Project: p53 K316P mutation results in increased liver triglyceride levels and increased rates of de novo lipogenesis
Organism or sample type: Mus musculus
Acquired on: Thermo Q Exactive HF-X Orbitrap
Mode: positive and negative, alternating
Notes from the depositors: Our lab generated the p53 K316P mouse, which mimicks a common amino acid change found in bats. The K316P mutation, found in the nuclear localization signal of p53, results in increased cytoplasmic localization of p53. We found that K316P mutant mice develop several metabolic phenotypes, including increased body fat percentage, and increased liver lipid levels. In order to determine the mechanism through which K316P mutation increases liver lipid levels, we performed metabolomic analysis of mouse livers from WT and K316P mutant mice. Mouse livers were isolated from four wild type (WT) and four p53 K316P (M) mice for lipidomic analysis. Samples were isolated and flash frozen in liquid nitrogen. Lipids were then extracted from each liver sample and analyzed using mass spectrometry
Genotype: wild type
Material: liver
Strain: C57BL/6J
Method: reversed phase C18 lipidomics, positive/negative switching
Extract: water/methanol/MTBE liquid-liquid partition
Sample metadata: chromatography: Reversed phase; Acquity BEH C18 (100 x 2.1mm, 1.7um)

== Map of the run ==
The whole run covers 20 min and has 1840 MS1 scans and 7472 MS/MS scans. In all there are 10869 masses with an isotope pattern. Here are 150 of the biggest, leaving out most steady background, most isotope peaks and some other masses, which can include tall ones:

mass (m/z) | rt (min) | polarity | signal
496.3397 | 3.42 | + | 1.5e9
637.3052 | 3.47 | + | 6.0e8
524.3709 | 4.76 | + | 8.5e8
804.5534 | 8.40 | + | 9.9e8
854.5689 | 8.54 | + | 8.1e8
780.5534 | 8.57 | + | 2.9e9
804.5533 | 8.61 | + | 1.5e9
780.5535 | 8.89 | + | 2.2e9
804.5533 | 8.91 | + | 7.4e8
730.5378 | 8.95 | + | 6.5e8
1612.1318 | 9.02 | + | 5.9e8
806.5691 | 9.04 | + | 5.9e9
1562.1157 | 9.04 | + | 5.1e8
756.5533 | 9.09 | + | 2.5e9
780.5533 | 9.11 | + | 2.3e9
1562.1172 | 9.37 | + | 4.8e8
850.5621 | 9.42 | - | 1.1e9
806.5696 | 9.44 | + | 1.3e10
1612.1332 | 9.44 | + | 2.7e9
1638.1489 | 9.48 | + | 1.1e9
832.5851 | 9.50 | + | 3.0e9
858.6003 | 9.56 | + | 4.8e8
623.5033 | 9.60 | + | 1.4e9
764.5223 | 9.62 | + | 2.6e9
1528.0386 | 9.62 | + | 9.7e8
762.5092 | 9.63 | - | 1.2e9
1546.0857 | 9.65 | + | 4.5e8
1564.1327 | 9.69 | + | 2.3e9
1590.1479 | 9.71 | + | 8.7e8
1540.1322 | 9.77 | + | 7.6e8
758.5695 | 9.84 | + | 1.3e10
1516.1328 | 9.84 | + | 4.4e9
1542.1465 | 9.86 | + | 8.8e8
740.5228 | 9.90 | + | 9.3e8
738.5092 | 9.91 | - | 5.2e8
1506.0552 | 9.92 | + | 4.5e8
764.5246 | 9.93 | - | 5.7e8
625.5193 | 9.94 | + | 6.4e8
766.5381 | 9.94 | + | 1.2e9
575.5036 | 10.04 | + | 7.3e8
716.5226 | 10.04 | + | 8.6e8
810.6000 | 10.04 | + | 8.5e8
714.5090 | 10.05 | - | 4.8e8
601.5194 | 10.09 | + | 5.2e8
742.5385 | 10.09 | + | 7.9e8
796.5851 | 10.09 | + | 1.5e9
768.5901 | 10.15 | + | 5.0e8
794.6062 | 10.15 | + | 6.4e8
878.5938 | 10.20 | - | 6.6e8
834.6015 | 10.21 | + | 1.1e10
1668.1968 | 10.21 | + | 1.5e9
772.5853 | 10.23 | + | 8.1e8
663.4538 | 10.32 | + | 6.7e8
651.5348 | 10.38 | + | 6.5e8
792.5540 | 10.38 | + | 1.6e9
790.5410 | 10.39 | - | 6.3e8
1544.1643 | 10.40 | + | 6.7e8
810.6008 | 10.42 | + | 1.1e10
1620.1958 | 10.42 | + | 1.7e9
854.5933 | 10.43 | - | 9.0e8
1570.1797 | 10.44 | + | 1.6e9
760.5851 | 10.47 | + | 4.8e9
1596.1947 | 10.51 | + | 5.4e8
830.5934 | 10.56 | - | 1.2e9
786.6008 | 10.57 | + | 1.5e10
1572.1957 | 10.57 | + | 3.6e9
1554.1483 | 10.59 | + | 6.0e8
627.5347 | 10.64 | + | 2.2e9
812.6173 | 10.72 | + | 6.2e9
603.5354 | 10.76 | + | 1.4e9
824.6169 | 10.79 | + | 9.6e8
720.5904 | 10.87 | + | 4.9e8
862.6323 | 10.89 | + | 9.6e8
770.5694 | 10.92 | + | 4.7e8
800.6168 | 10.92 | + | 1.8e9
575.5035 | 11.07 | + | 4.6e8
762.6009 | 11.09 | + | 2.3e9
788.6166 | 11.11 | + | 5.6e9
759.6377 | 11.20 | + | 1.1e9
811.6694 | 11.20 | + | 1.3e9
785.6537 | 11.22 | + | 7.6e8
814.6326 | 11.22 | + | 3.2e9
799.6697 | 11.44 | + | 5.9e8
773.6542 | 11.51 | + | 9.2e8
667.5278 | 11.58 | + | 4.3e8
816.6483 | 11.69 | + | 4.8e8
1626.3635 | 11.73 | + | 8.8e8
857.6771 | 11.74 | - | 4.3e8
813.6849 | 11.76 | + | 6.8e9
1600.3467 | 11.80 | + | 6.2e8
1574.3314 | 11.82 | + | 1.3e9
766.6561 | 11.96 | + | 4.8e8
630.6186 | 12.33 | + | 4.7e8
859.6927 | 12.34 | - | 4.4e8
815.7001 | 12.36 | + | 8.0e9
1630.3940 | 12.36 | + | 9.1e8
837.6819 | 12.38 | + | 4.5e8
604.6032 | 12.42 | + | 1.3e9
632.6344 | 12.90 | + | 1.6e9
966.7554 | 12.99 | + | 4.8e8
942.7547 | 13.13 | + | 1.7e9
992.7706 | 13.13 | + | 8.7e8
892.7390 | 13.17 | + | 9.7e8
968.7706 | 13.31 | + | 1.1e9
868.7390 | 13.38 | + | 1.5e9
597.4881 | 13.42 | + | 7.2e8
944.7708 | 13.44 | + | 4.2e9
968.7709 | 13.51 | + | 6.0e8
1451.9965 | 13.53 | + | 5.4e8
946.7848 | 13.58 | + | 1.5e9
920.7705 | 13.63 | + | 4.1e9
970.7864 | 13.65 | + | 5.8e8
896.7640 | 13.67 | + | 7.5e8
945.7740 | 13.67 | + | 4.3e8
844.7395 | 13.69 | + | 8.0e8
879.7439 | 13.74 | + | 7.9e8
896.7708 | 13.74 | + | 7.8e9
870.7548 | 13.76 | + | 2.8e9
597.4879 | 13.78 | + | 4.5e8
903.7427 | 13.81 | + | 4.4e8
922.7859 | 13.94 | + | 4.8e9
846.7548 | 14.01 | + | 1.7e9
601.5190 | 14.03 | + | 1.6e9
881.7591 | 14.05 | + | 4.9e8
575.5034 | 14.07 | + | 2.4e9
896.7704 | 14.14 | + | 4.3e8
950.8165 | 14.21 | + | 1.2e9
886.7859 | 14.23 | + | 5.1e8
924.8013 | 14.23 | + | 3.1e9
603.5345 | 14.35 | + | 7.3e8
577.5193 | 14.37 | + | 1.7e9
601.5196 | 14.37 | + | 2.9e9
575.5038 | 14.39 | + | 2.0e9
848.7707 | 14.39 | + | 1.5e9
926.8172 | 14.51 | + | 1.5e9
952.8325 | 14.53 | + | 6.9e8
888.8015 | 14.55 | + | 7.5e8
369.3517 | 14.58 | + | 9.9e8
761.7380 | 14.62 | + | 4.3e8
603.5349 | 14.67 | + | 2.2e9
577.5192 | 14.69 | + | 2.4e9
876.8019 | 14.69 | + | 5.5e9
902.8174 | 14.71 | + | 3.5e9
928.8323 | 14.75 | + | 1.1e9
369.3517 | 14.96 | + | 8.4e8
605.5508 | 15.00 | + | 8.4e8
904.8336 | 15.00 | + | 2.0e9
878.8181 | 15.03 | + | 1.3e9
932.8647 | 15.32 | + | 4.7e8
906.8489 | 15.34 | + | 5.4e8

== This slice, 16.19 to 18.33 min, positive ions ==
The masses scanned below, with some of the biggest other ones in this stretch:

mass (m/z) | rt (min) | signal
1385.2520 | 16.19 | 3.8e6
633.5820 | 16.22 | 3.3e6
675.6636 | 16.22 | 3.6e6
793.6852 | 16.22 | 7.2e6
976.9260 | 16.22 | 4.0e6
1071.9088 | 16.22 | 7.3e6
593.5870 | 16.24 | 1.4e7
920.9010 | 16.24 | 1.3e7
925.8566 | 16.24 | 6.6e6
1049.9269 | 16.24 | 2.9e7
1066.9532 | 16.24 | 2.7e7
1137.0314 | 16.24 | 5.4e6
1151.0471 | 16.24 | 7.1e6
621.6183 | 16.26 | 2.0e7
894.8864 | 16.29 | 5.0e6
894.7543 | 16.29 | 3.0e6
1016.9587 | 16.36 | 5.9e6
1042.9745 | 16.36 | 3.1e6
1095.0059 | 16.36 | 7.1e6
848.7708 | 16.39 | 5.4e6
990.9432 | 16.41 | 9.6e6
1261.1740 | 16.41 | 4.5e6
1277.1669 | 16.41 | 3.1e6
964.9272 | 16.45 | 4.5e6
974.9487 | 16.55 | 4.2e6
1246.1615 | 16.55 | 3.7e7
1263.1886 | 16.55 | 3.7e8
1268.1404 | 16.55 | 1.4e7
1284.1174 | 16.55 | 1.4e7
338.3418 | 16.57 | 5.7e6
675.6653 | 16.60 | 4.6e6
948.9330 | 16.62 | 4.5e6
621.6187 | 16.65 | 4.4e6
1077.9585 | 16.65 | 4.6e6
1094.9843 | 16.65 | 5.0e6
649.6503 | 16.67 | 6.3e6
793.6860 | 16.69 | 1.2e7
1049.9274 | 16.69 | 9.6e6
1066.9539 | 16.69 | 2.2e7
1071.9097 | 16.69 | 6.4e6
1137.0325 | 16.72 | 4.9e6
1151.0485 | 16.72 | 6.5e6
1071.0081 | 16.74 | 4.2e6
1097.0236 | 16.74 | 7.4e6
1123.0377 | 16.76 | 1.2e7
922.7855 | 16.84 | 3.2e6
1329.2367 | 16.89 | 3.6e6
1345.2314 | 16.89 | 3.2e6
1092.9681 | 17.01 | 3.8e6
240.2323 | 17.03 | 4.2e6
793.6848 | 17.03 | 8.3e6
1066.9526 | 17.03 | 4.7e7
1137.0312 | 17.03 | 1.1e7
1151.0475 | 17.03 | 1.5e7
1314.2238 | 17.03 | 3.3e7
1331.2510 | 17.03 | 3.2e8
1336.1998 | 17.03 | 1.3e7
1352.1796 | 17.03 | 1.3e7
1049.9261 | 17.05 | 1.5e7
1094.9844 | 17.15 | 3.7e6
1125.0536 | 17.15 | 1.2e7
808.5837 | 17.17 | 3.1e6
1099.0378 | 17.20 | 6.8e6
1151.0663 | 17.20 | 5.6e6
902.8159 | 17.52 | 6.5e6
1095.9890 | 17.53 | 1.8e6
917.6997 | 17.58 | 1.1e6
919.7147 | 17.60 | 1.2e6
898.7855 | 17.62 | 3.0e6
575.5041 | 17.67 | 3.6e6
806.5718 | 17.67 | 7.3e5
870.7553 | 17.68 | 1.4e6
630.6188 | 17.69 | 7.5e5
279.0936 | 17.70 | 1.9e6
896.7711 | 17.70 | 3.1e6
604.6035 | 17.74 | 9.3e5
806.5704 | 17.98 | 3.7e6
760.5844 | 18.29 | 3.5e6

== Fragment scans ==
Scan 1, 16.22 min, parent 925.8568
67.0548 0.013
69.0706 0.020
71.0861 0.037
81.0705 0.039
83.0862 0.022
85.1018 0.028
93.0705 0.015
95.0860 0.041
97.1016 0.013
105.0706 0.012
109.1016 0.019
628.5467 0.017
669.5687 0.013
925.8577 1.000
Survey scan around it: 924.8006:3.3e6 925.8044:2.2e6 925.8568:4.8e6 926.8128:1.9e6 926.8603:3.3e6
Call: Best ion formula, uncertain: C59H114NaO5+.
Peak formulas, by exact mass:
925.8577 precursor
109.1016 C8H13+
105.0706 C8H9+
97.1016 C7H13+
95.0860 C7H11+
93.0705 C7H9+
85.1018 C6H13+
83.0862 C6H11+
81.0705 C6H9+
71.0861 C5H11+
69.0706 C5H9+
67.0548 C5H7+

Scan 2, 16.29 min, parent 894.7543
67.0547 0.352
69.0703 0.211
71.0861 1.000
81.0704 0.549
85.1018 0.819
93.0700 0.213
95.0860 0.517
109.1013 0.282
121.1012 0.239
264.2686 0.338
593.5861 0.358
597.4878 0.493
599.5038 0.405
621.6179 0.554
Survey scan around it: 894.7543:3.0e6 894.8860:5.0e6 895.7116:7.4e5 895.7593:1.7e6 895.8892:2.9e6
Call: Best ion formula, uncertain: C57H100NO6+. Estimated probability 0.88. The spectrum may be mixed.
Peak formulas, by exact mass:
621.6179 C41H81O3+
599.5038 C39H67O4+
597.4878 C39H65O4+
264.2686 C18H34N+
121.1012 C9H13+
109.1013 C8H13+
95.0860 C7H11+
93.0700 C7H9+
85.1018 C6H13+
81.0704 C6H9+
71.0861 C5H11+
69.0703 C5H9+
67.0547 C5H7+

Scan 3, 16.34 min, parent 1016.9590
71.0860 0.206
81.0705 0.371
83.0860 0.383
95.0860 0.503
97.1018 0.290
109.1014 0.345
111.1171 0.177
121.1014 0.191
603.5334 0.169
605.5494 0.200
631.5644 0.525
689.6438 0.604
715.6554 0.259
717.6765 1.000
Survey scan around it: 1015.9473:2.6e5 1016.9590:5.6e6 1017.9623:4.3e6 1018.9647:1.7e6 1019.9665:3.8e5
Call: Level 3: TG 62:2 | C65H122O6 | [M+NH4]+.
Peak formulas, by exact mass:
717.6765 C47H89O4+
121.1014 C9H13+
111.1171 C8H15+
109.1014 C8H13+
97.1018 C7H13+
95.0860 C7H11+
83.0860 C6H11+
81.0705 C6H9+
71.0860 C5H11+

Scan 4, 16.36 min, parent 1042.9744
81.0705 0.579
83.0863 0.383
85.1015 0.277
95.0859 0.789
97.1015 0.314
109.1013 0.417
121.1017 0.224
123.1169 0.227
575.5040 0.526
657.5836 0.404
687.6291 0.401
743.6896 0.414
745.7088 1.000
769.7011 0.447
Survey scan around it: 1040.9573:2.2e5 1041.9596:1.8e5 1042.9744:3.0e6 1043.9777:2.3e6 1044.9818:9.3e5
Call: The ion is C67H128NO6+. Estimated probability 0.99.
Peak formulas, by exact mass:
745.7088 C49H93O4+
687.6291 C45H83O4+
657.5836 C43H77O4+
575.5040 C37H67O4+
123.1169 C9H15+
121.1017 C9H13+
109.1013 C8H13+
97.1015 C7H13+
95.0859 C7H11+
85.1015 C6H13+
83.0863 C6H11+
81.0705 C6H9+

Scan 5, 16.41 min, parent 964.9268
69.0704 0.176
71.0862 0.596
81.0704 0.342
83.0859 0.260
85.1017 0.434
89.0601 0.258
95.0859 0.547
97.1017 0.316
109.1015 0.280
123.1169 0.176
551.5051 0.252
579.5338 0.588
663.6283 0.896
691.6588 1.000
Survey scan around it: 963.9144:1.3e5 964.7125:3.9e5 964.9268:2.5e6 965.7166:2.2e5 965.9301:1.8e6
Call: The ion is C61H122NO6+. Estimated probability 0.98. Likely class: Glycerolipids.
Peak formulas, by exact mass:
551.5051 C35H67O4+
123.1169 C9H15+
109.1015 C8H13+
97.1017 C7H13+
95.0859 C7H11+
85.1017 C6H13+
83.0859 C6H11+
81.0704 C6H9+
71.0862 C5H11+
69.0704 C5H9+

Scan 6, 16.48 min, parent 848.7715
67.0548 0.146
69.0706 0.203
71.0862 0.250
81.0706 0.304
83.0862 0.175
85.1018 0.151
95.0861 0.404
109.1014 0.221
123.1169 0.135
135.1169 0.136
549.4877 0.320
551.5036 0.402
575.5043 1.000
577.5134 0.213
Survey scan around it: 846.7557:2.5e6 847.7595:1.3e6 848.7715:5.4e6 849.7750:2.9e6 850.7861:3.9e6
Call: [M+NH4]+ of TG 50:2, C53H98O6 (rule-based lipid annotation). Sum composition; the individual chains are not resolved.
Peak formulas, by exact mass:
575.5043 C37H67O4+
551.5036 C35H67O4+
549.4877 C35H65O4+
135.1169 C10H15+
123.1169 C9H15+
109.1014 C8H13+
95.0861 C7H11+
85.1018 C6H13+
83.0862 C6H11+
81.0706 C6H9+
71.0862 C5H11+
69.0706 C5H9+
67.0548 C5H7+

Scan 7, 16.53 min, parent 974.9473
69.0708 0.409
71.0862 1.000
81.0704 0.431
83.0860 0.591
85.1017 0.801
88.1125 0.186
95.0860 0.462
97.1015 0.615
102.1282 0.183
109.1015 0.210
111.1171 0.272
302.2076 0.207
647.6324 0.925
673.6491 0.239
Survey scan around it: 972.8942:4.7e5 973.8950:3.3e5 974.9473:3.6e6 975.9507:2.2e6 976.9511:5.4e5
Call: Ion C63H124NO5+, likely [M+NH4]+ of C63H120O5; structure open. Estimated probability 0.95. Likely class: Glycerolipids.
Peak formulas, by exact mass:
111.1171 C8H15+
109.1015 C8H13+
97.1015 C7H13+
95.0860 C7H11+
85.1017 C6H13+
83.0860 C6H11+
81.0704 C6H9+
71.0862 C5H11+
69.0708 C5H9+

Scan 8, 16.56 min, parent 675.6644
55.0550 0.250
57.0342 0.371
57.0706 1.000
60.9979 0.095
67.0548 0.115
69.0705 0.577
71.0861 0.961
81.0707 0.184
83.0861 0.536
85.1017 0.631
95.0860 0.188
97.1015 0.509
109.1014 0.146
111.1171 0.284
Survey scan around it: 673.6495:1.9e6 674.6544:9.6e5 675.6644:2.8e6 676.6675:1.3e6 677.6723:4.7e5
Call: Candidate ion formulas, none certain: C45H87O3+, score 0.89. If right, neutral C45H86O3, [M+H]+. Under C45H87O3+: assigned ions: 111.1171 C8H15+, 109.1014 C8H13+, 97.1015 C7H13+, 95.0860 C7H11+, 85.1017 C6H13+, 83.0861 C6H11+, 81.0707 C6H9+, 71.0861 C5H11+, 69.0705 C5H9+, 67.0548 C5H7+, 57.0706 C4H9+, 57.0342 C3H5O+, 55.0550 C4H7+.

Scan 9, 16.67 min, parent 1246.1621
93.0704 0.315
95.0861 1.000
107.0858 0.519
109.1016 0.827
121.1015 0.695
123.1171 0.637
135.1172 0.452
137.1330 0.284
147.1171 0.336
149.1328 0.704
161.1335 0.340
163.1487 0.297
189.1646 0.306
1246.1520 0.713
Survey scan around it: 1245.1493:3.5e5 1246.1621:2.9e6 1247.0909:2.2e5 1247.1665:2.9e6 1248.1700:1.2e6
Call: Ion C90H149O+, likely [M+H]+ of C90H148O; structure open. Estimated probability 0.80.
Peak formulas, by exact mass:
1246.1520 precursor
189.1646 C14H21+
163.1487 C12H19+
161.1335 C12H17+
149.1328 C11H17+
147.1171 C11H15+
137.1330 C10H17+
135.1172 C10H15+
123.1171 C9H15+
121.1015 C9H13+
109.1016 C8H13+
107.0858 C8H11+
95.0861 C7H11+
93.0704 C7H9+
Chance of each structure for C90H148O [M+H]+:
Dolichol-18, CC(C)=CCCC(C)=CCCC(C)=CCCC(C)=CCCC(C)=CCCC(C)=CCCC(C)=CCCC(C)=CCCC(C)=CCCC(C)=CCCC(C)=CCCC(C)=CCCC(C)=CCCC(C)=CCCC(C)=CCCC(C)=CCCC(C)=CCCC(C)CCO 0.47
none of these 0.53

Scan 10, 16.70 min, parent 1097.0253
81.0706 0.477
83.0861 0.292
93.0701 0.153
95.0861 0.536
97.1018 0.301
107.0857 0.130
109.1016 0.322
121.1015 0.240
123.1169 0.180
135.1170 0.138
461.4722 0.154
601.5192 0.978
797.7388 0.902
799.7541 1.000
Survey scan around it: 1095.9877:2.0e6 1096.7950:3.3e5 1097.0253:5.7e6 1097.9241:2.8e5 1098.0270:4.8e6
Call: Best ion formula, uncertain: C71H134NO6+.
Peak formulas, by exact mass:
799.7541 C53H99O4+
797.7388 C53H97O4+
461.4722 C32H61O+
135.1170 C10H15+
123.1169 C9H15+
121.1015 C9H13+
109.1016 C8H13+
107.0857 C8H11+
97.1018 C7H13+
95.0861 C7H11+
93.0701 C7H9+
83.0861 C6H11+
81.0706 C6H9+

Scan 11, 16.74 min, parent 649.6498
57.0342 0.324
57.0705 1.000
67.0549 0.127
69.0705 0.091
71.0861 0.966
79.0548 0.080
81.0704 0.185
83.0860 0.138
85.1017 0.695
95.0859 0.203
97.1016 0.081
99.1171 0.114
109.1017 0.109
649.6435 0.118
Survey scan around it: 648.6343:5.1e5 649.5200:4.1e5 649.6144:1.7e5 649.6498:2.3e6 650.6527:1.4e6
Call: Best formula C43H84O3 as [M+H]+; not identified further.
Peak formulas, by exact mass:
109.1017 C8H13+
99.1171 C7H15+
97.1016 C7H13+
95.0859 C7H11+
85.1017 C6H13+
83.0860 C6H11+
81.0704 C6H9+
79.0548 C6H7+
71.0861 C5H11+
69.0705 C5H9+
67.0549 C5H7+
57.0705 C4H9+
57.0342 C3H5O+

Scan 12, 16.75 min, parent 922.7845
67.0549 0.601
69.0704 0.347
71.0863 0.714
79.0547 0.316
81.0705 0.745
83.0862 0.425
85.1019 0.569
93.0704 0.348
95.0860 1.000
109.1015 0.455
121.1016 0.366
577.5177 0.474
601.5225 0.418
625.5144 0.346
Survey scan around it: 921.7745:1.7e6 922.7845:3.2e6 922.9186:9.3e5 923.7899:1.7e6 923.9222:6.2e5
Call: The ion is C59H104NO6+. Estimated probability 1.00. Likely class: Glycerolipids.
Peak formulas, by exact mass:
601.5225 C39H69O4+
121.1016 C9H13+
109.1015 C8H13+
95.0860 C7H11+
93.0704 C7H9+
85.1019 C6H13+
83.0862 C6H11+
81.0705 C6H9+
79.0547 C6H7+
71.0863 C5H11+
69.0704 C5H9+
67.0549 C5H7+

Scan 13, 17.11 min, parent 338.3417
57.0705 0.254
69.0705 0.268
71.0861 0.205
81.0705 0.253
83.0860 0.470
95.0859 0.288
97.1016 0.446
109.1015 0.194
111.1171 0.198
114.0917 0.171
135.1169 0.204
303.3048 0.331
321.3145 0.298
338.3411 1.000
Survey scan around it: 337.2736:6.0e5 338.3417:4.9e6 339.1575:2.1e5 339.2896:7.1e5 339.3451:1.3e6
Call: Ion C22H44NO+, likely [M+H]+ of C22H43NO; structure open. Estimated probability 0.97. Likely class: Fatty Acyls.
Peak formulas, by exact mass:
338.3411 precursor
303.3048 C22H39+
135.1169 C10H15+
114.0917 C6H12NO+
111.1171 C8H15+
109.1015 C8H13+
97.1016 C7H13+
95.0859 C7H11+
83.0860 C6H11+
81.0705 C6H9+
71.0861 C5H11+
69.0705 C5H9+
57.0705 C4H9+

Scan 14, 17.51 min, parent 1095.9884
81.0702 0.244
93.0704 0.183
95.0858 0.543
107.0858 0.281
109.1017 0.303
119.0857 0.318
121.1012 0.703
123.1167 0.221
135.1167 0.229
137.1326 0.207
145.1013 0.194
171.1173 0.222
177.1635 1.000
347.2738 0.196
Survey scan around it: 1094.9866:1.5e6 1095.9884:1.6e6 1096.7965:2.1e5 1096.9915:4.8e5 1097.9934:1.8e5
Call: Fragments with one fitting formula: 171.1173 C13H15+, 145.1013 C11H13+, 137.1326 C10H17+, 135.1167 C10H15+, 123.1167 C9H15+, 121.1012 C9H13+, 119.0857 C9H11+, 109.1017 C8H13+, 107.0858 C8H11+, 95.0858 C7H11+, 93.0704 C7H9+, 81.0702 C6H9+.

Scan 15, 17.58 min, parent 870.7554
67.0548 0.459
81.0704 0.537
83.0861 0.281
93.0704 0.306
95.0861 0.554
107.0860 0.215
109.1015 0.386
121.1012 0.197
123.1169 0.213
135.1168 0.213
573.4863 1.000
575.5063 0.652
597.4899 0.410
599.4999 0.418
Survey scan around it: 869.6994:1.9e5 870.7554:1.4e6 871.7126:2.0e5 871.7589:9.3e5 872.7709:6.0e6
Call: [M+NH4]+ of TG 52:5, C55H96O6 (rule-based lipid annotation). Only the total of carbons and double bonds is known.
Peak formulas, by exact mass:
597.4899 C39H65O4+
575.5063 C37H67O4+
135.1168 C10H15+
123.1169 C9H15+
121.1012 C9H13+
109.1015 C8H13+
107.0860 C8H11+
95.0861 C7H11+
93.0704 C7H9+
83.0861 C6H11+
81.0704 C6H9+
67.0548 C5H7+

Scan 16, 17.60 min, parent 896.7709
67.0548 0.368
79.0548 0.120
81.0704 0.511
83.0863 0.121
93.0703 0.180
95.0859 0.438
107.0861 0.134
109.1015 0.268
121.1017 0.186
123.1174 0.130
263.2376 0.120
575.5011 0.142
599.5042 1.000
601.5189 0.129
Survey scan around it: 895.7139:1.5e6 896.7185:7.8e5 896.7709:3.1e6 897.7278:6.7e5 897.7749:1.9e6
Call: Best ion formula, uncertain: C57H102NO6+.
Peak formulas, by exact mass:
601.5189 C39H69O4+
599.5042 C39H67O4+
263.2376 C18H31O+
123.1174 C9H15+
121.1017 C9H13+
109.1015 C8H13+
107.0861 C8H11+
95.0859 C7H11+
93.0703 C7H9+
83.0863 C6H11+
81.0704 C6H9+
79.0548 C6H7+
67.0548 C5H7+

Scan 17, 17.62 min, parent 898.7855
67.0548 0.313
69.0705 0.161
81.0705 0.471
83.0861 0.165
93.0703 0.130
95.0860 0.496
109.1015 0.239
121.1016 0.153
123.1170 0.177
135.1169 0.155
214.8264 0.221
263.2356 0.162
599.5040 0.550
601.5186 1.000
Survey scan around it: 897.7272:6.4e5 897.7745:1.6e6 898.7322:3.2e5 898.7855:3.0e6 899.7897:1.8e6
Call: [M+NH4]+ of TG 54:5, C57H100O6 (rule-based lipid annotation).
Peak formulas, by exact mass:
599.5040 C39H67O4+
135.1169 C10H15+
123.1170 C9H15+
121.1016 C9H13+
109.1015 C8H13+
95.0860 C7H11+
93.0703 C7H9+
83.0861 C6H11+
81.0705 C6H9+
69.0705 C5H9+
67.0548 C5H7+

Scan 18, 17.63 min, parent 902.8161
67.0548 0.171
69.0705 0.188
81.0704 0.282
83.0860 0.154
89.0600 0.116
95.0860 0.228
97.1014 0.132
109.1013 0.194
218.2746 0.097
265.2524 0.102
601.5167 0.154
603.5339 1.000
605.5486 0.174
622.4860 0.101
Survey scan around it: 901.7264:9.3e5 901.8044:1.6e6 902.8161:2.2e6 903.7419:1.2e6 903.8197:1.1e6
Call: triacylglycerol; TG 54:3; C57H104O6; [M+NH4]+. Only the total of carbons and double bonds is known.
Peak formulas, by exact mass:
109.1013 C8H13+
97.1014 C7H13+
95.0860 C7H11+
83.0860 C6H11+
81.0704 C6H9+
69.0705 C5H9+
67.0548 C5H7+

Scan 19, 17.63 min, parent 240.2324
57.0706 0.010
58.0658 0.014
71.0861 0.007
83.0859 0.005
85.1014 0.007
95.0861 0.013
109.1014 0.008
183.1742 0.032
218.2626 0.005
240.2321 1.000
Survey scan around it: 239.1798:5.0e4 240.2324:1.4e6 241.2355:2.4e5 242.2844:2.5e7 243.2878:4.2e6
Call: The ion is C15H30NO+. Estimated probability 1.00.
Peak formulas, by exact mass:
240.2321 precursor
183.1742 C12H23O+
109.1014 C8H13+
95.0861 C7H11+
85.1014 C6H13+
83.0859 C6H11+
71.0861 C5H11+
58.0658 C3H8N+
57.0706 C4H9+
Chance of each structure:
Lauric isopropanolamide, CCCCCCCCCCCC(=O)NCC(C)O as [M+H-H2O]+ 0.15
N-cyclopropyldodecanamide, CCCCCCCCCCCC(=O)NC1CC1 as [M+H]+ 0.04
N-(3-hydroxypropyl)dodecanamide, CCCCCCCCCCCC(=O)NCCCO as [M+H-H2O]+ 0.04
none of these 0.77

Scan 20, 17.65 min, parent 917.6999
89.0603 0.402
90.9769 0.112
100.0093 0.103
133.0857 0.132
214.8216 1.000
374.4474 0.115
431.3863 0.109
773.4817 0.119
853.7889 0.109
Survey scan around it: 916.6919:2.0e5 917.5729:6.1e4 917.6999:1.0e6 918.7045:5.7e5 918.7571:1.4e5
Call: The ion is C57H98KO6+. This ion alone may not settle the call. Some main peaks are unassigned, so the spectrum may be mixed.

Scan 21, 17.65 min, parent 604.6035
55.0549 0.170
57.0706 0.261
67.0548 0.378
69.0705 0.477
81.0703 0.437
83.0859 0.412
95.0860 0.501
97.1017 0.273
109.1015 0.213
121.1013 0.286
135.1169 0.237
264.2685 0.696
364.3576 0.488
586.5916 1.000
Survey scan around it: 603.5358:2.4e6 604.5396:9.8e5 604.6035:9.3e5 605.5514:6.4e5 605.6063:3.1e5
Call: The ion is C40H78NO2+. Estimated probability 0.96. The spectrum may be mixed.
Peak formulas, by exact mass:
364.3576 C24H46NO+
264.2685 C18H34N+
135.1169 C10H15+
121.1013 C9H13+
109.1015 C8H13+
97.1017 C7H13+
95.0860 C7H11+
83.0859 C6H11+
81.0703 C6H9+
69.0705 C5H9+
67.0548 C5H7+
57.0706 C4H9+
55.0549 C4H7+

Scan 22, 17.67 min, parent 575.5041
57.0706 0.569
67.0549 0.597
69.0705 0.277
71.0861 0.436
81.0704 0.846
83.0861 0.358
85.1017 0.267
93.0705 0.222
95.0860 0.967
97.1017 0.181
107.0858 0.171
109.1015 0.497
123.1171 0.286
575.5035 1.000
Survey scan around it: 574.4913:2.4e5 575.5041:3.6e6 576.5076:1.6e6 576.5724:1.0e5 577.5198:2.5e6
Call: The ion is C37H67O4+. Estimated probability 1.00. Likely class: Glycerolipids.
Peak formulas, by exact mass:
575.5035 precursor
123.1171 C9H15+
109.1015 C8H13+
107.0858 C8H11+
97.1017 C7H13+
95.0860 C7H11+
93.0705 C7H9+
85.1017 C6H13+
83.0861 C6H11+
81.0704 C6H9+
71.0861 C5H11+
69.0705 C5H9+
67.0549 C5H7+
57.0706 C4H9+

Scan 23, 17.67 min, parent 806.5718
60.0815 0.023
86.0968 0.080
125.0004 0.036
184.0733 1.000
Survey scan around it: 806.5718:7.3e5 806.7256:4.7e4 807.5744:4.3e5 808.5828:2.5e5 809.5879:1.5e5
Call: PC 38:6, C46H80NO8P, [M+H]+; phosphatidylcholine by its class-specific fragments. Sum composition; the individual chains are not resolved.
Peak formulas, by exact mass:
184.0733 C5H15NO4P+
86.0968 C5H12N+

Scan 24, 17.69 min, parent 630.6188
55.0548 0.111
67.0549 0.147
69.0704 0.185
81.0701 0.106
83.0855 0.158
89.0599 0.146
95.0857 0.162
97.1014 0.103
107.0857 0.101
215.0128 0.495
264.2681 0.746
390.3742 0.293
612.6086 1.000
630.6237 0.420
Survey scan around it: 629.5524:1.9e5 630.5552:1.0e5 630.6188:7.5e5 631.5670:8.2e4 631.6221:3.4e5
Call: Cer 18:1;O2/24:1, C42H81NO3, [M+H-H2O]+; ceramide by its class-specific fragments.
Peak formulas, by exact mass:
630.6237 precursor
612.6086 C42H78NO+
390.3742 C26H48NO+
107.0857 C8H11+
97.1014 C7H13+
95.0857 C7H11+
83.0855 C6H11+
81.0701 C6H9+
69.0704 C5H9+
67.0549 C5H7+
55.0548 C4H7+

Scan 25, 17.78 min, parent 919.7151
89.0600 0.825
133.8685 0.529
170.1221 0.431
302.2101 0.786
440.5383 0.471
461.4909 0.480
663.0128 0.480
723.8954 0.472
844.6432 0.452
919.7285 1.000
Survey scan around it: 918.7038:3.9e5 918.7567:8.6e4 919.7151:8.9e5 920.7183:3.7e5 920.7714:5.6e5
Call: The ion is C57H100KO6+. This ion alone may not settle the call.

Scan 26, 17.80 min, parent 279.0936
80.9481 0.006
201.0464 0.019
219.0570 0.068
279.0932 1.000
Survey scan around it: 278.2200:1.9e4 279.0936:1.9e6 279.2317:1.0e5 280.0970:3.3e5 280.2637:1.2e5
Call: Best ion formula, uncertain: C18H16OP+.

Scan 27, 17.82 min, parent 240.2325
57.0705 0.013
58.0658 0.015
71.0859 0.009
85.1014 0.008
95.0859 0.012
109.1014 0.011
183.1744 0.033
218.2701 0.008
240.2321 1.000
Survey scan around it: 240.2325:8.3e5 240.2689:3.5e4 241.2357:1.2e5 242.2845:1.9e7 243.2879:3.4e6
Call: The ion is C15H30NO+. Estimated probability 1.00.
Peak formulas, by exact mass:
240.2321 precursor
183.1744 C12H23O+
109.1014 C8H13+
95.0859 C7H11+
85.1014 C6H13+
71.0859 C5H11+
58.0658 C3H8N+
57.0705 C4H9+

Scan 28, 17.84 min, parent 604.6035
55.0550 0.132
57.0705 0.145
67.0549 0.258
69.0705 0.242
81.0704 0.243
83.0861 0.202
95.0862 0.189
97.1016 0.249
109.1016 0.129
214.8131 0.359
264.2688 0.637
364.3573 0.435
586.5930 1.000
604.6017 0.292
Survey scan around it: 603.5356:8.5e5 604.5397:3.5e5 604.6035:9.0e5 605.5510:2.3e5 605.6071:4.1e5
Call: [M+H-H2O]+ of Cer 18:1;O2/22:0, C40H79NO3 (rule-based lipid annotation).
Peak formulas, by exact mass:
604.6017 precursor
586.5930 C40H76NO+
364.3573 C24H46NO+
264.2688 C18H34N+
109.1016 C8H13+
97.1016 C7H13+
95.0862 C7H11+
83.0861 C6H11+
81.0704 C6H9+
69.0705 C5H9+
67.0549 C5H7+
57.0705 C4H9+
55.0550 C4H7+

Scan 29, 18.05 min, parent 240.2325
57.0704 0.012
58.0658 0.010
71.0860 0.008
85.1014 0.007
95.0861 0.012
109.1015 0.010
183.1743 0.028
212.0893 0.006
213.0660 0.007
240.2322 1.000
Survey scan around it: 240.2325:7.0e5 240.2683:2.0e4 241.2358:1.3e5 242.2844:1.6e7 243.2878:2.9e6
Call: The ion is C15H30NO+. Estimated probability 1.00.
Peak formulas, by exact mass:
240.2322 precursor
183.1743 C12H23O+
109.1015 C8H13+
95.0861 C7H11+
85.1014 C6H13+
71.0860 C5H11+
58.0658 C3H8N+
57.0704 C4H9+

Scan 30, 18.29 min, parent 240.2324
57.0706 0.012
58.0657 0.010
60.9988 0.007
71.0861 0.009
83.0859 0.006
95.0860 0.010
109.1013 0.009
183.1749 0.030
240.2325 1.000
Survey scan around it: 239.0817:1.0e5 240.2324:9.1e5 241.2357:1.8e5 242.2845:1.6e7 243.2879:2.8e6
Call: The ion is C15H30NO+. Estimated probability 1.00.
Peak formulas, by exact mass:
240.2325 precursor
183.1749 C12H23O+
109.1013 C8H13+
95.0860 C7H11+
83.0859 C6H11+
71.0861 C5H11+
58.0657 C3H8N+
57.0706 C4H9+

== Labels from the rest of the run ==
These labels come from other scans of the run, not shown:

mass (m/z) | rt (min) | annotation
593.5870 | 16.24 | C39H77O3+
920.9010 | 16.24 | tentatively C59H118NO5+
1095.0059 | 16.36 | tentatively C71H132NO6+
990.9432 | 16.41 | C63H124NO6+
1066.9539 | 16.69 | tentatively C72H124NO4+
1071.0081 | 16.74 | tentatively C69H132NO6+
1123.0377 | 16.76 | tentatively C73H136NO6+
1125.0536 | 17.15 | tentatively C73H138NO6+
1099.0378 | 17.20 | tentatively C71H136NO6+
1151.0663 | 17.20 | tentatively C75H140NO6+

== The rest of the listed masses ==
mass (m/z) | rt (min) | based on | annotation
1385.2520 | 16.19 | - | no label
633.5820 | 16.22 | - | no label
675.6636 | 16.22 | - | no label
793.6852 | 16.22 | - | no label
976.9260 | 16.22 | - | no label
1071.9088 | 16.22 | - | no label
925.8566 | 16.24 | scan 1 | tentatively C59H114NaO5+
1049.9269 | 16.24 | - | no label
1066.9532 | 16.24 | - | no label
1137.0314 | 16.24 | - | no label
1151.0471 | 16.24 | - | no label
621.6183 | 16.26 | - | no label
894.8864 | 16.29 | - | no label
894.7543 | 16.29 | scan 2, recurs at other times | tentatively C57H100NO6+ (the spectrum may be mixed) (perhaps background, or a peak's tail)
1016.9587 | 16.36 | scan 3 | TG 62:2, C65H122O6 [M+NH4]+
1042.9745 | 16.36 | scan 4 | C67H128NO6+
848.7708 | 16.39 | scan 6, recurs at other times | TG 50:2, C53H98O6 [M+NH4]+ (perhaps background, or a peak's tail)
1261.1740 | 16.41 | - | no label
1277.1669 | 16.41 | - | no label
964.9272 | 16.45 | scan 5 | C61H122NO6+
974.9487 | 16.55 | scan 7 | probably C63H120O5 [M+NH4]+
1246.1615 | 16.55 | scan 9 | probably C90H148O [M+H]+
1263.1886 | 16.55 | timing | probably [M+NH4]+ of the molecule that gives 1246.1615 (C90H148O)
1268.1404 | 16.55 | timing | probably [M+Na]+ of the molecule that gives 1246.1615 (C90H148O)
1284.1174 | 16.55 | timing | probably [M+K]+ of the molecule that gives 1246.1615 (C90H148O)
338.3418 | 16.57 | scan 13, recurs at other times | probably C22H43NO [M+H]+ (perhaps background, or a peak's tail)
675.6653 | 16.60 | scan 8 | no label
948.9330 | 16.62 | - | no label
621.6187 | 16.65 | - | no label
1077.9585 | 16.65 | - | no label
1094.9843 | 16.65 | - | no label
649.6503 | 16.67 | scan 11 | probably C43H84O3 [M+H]+
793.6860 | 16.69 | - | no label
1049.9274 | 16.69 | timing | probably [M+H]+ of the molecule that gives 1066.9539 (tentatively C72H120O4)
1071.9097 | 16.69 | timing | probably [M+Na]+ of the molecule that gives 1066.9539 (tentatively C72H120O4)
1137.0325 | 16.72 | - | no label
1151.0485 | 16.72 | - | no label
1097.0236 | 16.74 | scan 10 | tentatively C71H134NO6+
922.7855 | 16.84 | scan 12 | C59H104NO6+
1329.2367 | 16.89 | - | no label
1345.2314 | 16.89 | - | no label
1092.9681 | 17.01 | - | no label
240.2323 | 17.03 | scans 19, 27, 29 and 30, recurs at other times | C15H30NO+ (perhaps background, or a peak's tail)
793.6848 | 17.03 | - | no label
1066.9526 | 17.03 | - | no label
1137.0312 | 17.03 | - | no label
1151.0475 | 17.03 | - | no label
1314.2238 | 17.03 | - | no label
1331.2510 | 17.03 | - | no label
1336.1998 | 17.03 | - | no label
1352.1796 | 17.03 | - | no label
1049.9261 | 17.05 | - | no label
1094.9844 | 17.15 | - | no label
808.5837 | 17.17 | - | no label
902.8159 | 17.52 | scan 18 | TG 54:3, C57H104O6 [M+NH4]+
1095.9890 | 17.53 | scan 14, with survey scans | probably an isotope peak of 1094.9860
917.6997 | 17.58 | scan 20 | probably C57H98KO6+ (the spectrum may be mixed)
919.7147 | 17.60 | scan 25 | probably C57H100KO6+
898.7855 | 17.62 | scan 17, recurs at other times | TG 54:5, C57H100O6 [M+NH4]+ (perhaps background, or a peak's tail)
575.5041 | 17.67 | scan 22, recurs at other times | C37H67O4+ (perhaps background, or a peak's tail)
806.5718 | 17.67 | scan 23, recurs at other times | PC 38:6, C46H80NO8P [M+H]+ (perhaps background, or a peak's tail)
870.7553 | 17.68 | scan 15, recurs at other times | TG 52:5, C55H96O6 [M+NH4]+ (perhaps background, or a peak's tail)
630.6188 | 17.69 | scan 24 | Cer 18:1;O2/24:1, C42H81NO3 [M+H-H2O]+
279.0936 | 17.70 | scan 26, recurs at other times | tentatively C18H16OP+ (perhaps background, or a peak's tail)
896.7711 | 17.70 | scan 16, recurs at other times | tentatively C57H102NO6+ (perhaps background, or a peak's tail)
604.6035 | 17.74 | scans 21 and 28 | Cer 18:1;O2/22:0, C40H79NO3 [M+H-H2O]+
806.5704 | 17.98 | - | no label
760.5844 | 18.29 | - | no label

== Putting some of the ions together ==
- At 16.55 min, 4 masses probably come from one molecule, C90H148O: 1246.1615 [M+H]+, 1268.1404 [M+Na]+, 1263.1886 [M+NH4]+ and 1284.1174 [M+K]+.
- At 16.69 min, 3 masses probably come from one molecule, C72H120O4: 1066.9539 [M+NH4]+, 1049.9274 [M+H]+ and 1071.9097 [M+Na]+.